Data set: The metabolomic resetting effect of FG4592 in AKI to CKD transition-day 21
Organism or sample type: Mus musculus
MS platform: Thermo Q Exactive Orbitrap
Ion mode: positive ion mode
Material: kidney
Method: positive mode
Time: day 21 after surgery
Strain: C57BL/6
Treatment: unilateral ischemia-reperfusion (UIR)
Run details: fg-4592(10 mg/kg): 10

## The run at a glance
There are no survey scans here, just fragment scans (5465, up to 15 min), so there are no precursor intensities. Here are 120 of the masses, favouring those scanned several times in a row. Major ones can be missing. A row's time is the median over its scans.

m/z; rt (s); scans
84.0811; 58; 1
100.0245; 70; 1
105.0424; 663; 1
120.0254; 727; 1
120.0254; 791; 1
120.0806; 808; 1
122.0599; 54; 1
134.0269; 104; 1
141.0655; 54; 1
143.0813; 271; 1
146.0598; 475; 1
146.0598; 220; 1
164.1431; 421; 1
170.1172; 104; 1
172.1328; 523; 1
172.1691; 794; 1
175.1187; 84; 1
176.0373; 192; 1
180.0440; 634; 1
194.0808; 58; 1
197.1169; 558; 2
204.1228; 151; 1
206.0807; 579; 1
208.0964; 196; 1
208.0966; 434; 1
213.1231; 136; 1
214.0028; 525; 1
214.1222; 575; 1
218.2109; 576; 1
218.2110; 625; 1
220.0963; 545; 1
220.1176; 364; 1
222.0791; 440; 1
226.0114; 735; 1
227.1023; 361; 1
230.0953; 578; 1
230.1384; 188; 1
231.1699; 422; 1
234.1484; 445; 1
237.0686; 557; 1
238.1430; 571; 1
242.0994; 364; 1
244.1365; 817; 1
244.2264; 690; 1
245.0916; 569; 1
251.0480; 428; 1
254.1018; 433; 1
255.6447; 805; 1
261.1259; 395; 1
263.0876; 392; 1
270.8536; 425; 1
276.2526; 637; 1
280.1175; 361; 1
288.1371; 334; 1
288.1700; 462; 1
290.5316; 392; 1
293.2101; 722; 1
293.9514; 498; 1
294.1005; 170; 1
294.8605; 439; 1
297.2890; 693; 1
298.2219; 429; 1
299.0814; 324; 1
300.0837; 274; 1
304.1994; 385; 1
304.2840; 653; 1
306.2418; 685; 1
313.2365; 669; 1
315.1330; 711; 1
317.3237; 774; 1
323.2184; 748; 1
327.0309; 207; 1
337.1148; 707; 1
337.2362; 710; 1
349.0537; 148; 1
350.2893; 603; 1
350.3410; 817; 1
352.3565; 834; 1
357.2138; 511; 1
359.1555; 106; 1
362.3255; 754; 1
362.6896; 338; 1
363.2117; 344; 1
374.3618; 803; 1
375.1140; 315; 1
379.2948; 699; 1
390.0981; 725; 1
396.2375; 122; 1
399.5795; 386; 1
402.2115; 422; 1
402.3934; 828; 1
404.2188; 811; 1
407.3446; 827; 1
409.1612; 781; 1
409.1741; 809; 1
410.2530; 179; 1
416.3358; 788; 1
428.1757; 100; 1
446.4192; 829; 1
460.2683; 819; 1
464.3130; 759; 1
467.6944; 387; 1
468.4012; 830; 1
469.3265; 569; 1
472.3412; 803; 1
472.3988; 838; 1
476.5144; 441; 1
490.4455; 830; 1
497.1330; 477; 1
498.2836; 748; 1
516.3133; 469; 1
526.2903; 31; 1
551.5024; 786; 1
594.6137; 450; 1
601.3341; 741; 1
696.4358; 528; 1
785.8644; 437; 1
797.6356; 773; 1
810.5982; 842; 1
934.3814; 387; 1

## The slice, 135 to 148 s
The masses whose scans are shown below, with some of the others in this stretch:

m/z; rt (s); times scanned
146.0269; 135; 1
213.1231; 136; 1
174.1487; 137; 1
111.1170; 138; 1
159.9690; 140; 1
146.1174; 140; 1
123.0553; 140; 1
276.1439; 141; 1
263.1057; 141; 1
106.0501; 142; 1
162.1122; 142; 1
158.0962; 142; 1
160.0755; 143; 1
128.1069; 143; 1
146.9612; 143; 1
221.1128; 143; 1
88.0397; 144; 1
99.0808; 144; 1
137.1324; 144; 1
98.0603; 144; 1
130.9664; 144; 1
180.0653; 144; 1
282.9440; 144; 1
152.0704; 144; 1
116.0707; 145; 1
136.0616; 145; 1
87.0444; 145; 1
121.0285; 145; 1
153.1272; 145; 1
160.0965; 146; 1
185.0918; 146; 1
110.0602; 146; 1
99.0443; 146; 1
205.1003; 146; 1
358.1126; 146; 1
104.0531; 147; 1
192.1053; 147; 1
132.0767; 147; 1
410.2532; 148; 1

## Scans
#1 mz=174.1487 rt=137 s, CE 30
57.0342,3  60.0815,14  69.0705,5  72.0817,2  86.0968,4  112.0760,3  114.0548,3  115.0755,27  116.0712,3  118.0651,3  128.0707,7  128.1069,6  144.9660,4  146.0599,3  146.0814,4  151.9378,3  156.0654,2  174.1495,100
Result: Composition C9H20NO2+; not identified further.
Candidates for C9H20NO2 [M]+, with the chance of each: [(2R)-2-hydroxy-4-oxohexyl]-trimethylazanium, CCC(=O)CC(O)C[N+](C)(C)C (38%); Muscarine, CC1OC(C[N+](C)(C)C)CC1O (7%); something else (55%)

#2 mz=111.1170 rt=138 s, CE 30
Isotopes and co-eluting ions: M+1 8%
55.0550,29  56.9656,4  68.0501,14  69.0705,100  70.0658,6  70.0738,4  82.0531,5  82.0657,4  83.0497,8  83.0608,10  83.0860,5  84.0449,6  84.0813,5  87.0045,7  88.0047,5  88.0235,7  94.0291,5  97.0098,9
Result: Composition C8H15+; not identified further.

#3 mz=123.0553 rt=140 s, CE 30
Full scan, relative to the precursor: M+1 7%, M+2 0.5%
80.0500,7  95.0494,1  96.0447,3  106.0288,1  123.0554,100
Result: Best structure, with high confidence: Nicotinamide, NC(=O)c1cccnc1 (C6H6N2O, [M+H]+).
Candidates for C6H6N2O [M+H]+, with the chance of each: Nicotinamide, NC(=O)c1cccnc1 (91%); something else (9%)

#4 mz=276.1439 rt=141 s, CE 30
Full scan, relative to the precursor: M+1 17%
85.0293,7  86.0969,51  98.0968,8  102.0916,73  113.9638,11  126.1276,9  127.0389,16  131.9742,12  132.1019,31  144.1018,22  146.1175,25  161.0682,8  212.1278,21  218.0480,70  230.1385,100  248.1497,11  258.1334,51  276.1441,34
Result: Composition C12H22NO6+; not identified further.

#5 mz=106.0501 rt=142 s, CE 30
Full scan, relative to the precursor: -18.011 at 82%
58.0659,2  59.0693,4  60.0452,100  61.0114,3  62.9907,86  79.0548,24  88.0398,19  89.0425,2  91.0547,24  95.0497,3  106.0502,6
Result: [M+H]+ of C3H7NO3, probably SERINE, NC(CO)C(=O)O.

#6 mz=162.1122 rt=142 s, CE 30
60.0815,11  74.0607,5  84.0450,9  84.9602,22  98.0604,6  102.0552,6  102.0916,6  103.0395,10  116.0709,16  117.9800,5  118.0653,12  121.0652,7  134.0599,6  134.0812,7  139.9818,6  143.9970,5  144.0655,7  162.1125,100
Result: Composition C7H16NO3+; not identified further. The spectrum may be mixed.

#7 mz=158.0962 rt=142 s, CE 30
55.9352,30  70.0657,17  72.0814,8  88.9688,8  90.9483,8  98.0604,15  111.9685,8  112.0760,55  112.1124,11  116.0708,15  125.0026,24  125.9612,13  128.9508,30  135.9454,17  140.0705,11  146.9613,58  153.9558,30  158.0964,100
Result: Low-mass fragments fit 70.0657 C4H8N+. The spectrum may be mixed.

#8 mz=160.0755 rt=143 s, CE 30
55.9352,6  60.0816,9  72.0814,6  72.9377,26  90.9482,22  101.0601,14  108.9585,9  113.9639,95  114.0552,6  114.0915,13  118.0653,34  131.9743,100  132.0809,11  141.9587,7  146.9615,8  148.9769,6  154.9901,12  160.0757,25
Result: Ion formula probably C10H10NO+. A better scan would help confirm this. Some main peaks are unassigned, so the spectrum may be mixed. The spectrum may be mixed.

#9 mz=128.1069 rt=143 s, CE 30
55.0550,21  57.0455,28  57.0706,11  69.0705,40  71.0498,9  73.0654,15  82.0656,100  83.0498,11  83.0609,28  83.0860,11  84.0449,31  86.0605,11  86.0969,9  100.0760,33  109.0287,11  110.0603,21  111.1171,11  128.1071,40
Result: Ion C7H14NO+, likely [M+H]+ of C7H13NO; structure open. The spectrum may be mixed.

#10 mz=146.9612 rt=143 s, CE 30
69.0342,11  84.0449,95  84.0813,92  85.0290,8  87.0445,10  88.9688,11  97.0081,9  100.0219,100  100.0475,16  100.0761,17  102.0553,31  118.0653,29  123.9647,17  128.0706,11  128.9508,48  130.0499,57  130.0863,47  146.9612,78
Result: Neutral losses: H2O to 128.9508. The spectrum may be mixed.

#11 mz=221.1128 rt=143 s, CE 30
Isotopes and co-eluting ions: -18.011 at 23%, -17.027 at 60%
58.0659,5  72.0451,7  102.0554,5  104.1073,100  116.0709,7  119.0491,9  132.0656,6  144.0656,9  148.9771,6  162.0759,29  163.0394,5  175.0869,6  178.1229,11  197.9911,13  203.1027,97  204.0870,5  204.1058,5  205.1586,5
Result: Ion C8H17N2O5+, likely [M+H]+ of C8H16N2O5; structure open.
Candidates for C8H16N2O5 [M+H]+, with the chance of each: 5-amino-2-(2,3-dihydroxypropylamino)-5-oxopentanoic acid, NC(=O)CCC(NCC(O)CO)C(=O)O (8%); CC(NC(CCC(N)=O)C(=O)O)C(O)O (6%); something else (86%)

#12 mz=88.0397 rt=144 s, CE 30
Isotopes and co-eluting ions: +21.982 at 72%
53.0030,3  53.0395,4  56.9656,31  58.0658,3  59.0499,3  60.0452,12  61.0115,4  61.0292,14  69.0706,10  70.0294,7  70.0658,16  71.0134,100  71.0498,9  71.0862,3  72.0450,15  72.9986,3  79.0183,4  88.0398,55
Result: Neutral losses: NH3 to 71.0134, HCN to 61.0292, CO to 60.0452. Low-mass fragments fit 72.0450 C3H6NO+, 71.0134 C3H3O2+, 70.0294 C3H4NO+.

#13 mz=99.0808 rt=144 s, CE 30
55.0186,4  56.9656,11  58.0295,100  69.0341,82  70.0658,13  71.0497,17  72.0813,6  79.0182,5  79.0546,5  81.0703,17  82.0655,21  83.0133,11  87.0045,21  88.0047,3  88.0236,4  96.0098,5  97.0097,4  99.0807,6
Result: Low-mass fragments fit 81.0703 C6H9+, 71.0497 C4H7O+, 70.0658 C4H8N+, 69.0341 C4H5O+. The spectrum may be mixed.

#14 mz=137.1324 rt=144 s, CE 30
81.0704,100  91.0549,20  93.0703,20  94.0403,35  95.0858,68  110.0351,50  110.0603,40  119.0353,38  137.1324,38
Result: Composition C10H17+; not identified further.

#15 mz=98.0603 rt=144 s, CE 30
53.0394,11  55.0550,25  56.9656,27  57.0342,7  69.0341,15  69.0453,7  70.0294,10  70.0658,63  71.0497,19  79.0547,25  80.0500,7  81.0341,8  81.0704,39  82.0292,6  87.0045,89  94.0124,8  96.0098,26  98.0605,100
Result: Neutral losses: CO to 70.0658. Low-mass fragments fit 81.0341 C5H5O+, 71.0497 C4H7O+, 70.0658 C4H8N+, 70.0294 C3H4NO+, 69.0341 C4H5O+. The spectrum may be mixed.

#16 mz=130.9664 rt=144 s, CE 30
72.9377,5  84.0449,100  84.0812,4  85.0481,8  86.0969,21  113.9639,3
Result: Unknown. The spectrum may be mixed.

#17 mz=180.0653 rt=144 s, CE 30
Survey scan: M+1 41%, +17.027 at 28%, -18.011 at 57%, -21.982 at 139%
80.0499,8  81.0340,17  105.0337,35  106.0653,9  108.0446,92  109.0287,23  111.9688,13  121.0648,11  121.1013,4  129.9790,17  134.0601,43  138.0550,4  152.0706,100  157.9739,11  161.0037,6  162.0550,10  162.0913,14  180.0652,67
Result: Neutral losses: H2O to 162.0550, CO to 152.0706, CH2O2 to 134.0601, C2H5NO2 to 105.0337. Low-mass fragments fit 152.0706 C8H10NO2+, 121.0648 C8H9O+, 109.0287 C6H5O2+, 108.0446 C6H6NO+, 81.0340 C5H5O+.

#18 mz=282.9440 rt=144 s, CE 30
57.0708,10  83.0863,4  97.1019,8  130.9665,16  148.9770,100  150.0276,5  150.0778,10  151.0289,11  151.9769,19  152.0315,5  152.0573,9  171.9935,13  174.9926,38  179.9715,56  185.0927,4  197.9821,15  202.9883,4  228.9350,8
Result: Probably not a sample metabolite as such: iron adduct ion, FeC5H9NO7S+.

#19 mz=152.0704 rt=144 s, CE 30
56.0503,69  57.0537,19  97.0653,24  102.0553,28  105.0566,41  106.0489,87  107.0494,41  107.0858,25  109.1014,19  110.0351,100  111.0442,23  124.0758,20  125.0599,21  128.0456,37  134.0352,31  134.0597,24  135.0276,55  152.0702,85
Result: Ion formula probably C8H10NO2+. The spectrum may be mixed.

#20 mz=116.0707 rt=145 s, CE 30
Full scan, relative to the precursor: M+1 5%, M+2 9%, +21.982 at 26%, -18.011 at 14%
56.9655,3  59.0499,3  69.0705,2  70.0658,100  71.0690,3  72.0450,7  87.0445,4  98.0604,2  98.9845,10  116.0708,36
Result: Likely Proline, O=C(O)C1CCCN1 or a close isomer (C5H9NO2, [M+H]+).
Candidates for C5H9NO2 [M+H]+, with the chance of each: Proline, O=C(O)C1CCCN1 (40%); something else (60%)

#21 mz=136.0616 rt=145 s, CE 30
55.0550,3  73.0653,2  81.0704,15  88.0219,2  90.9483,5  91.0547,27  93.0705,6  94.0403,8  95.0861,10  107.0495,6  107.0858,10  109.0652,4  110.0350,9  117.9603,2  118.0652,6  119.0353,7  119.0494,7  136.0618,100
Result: Ion formula probably C5H6N5+. The spectrum may be mixed.

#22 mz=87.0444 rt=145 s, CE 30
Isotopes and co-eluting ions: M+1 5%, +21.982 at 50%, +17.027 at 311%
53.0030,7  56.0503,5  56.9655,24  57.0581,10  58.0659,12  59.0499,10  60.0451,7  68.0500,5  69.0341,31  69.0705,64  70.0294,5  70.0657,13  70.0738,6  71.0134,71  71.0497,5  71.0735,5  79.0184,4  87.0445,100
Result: Neutral losses: H2O to 69.0341, CO to 59.0499. Low-mass fragments fit 71.0497 C4H7O+, 71.0134 C3H3O2+, 69.0341 C4H5O+.

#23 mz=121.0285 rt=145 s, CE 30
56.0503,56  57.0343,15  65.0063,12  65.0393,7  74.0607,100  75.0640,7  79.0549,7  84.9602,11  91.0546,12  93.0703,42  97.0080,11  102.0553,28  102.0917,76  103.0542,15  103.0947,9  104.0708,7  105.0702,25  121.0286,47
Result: Ion formula probably C7H5O2+. May be an in-source fragment. Some main peaks are unassigned, so the spectrum may be mixed. The spectrum may be mixed.

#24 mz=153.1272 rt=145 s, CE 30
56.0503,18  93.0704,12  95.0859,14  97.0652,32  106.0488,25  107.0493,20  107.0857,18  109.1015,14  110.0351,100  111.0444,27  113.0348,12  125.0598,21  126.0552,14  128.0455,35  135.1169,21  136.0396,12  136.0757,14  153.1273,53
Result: Composition C10H17O+; not identified further. The spectrum may be mixed.

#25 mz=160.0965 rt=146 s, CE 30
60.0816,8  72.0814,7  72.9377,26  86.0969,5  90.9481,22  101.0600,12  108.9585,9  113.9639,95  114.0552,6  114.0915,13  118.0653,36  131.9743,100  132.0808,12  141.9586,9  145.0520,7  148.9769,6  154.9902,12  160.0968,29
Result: Ion formula probably C7H14NO3+. Some main peaks are unassigned, so the spectrum may be mixed. The spectrum may be mixed.

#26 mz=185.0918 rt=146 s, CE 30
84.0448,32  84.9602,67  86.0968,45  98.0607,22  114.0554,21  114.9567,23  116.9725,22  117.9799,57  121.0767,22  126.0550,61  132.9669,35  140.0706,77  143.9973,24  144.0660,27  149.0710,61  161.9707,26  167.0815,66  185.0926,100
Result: Ion formula probably C8H13N2O3+. The spectrum may be mixed.

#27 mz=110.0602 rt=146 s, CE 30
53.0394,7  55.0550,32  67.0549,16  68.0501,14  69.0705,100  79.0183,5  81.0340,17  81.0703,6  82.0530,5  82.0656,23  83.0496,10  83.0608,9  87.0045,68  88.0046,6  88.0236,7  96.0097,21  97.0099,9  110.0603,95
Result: Composition C6H8NO+; not identified further. May be an in-source fragment. The spectrum may be mixed.

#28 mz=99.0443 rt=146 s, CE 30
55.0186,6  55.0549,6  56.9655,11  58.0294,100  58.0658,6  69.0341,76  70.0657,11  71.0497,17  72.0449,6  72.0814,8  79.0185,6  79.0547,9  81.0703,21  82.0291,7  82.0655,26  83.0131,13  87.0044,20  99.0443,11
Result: Neutral losses: CH2O to 69.0341. Low-mass fragments fit 83.0131 C4H3O2+, 71.0497 C4H7O+, 69.0341 C4H5O+. The spectrum may be mixed.

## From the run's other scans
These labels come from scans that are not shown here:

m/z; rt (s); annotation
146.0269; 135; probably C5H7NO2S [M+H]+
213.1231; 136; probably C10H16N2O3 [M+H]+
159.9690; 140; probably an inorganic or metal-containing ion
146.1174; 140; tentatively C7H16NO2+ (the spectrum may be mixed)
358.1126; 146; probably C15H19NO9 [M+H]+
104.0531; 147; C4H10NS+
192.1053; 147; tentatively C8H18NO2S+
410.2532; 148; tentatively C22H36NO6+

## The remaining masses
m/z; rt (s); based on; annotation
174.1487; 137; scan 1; C9H20NO2+
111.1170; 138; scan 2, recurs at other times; C8H15+ (perhaps background, or a peak's tail)
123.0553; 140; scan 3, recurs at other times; Nicotinamide, C6H6N2O [M+H]+ (perhaps background, or a peak's tail)
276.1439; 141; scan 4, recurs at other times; C12H22NO6+ (perhaps background, or a peak's tail)
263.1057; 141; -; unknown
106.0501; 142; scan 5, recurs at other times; likely SERINE, C3H7NO3 [M+H]+ (perhaps background, or a peak's tail)
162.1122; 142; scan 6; probably C7H16NO3+ (the spectrum may be mixed)
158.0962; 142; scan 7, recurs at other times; unknown (perhaps background, or a peak's tail)
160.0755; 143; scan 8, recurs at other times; tentatively C10H10NO+ (the spectrum may be mixed) (perhaps background, or a peak's tail)
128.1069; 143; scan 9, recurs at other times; probably C7H13NO [M+H]+ (the spectrum may be mixed) (perhaps background, or a peak's tail)
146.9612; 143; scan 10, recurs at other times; unknown (perhaps background, or a peak's tail)
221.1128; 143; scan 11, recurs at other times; probably C8H16N2O5 [M+H]+ (perhaps background, or a peak's tail)
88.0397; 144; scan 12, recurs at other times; unknown (perhaps background, or a peak's tail)
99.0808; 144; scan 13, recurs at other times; unknown (perhaps background, or a peak's tail)
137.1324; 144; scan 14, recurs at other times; C10H17+ (perhaps background, or a peak's tail)
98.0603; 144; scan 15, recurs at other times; unknown (perhaps background, or a peak's tail)
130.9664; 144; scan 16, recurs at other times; unknown (perhaps background, or a peak's tail)
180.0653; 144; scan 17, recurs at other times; unknown (perhaps background, or a peak's tail)
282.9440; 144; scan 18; probably an iron adduct ion
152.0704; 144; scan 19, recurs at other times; tentatively C8H10NO2+ (the spectrum may be mixed) (perhaps background, or a peak's tail)
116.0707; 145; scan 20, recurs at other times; likely Proline or an isomer, C5H9NO2 [M+H]+ (perhaps background, or a peak's tail)
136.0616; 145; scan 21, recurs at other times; tentatively C5H6N5+ (the spectrum may be mixed) (perhaps background, or a peak's tail)
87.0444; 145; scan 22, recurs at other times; unknown (perhaps background, or a peak's tail)
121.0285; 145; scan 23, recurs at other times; tentatively C7H5O2+ (the spectrum may be mixed) (perhaps background, or a peak's tail)
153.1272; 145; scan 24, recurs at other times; probably C10H17O+ (the spectrum may be mixed) (perhaps background, or a peak's tail)
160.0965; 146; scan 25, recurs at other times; tentatively C7H14NO3+ (the spectrum may be mixed) (perhaps background, or a peak's tail)
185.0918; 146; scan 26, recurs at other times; tentatively C8H13N2O3+ (the spectrum may be mixed) (perhaps background, or a peak's tail)
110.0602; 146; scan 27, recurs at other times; probably C6H8NO+ (the spectrum may be mixed) (perhaps background, or a peak's tail)
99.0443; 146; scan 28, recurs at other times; unknown (perhaps background, or a peak's tail)
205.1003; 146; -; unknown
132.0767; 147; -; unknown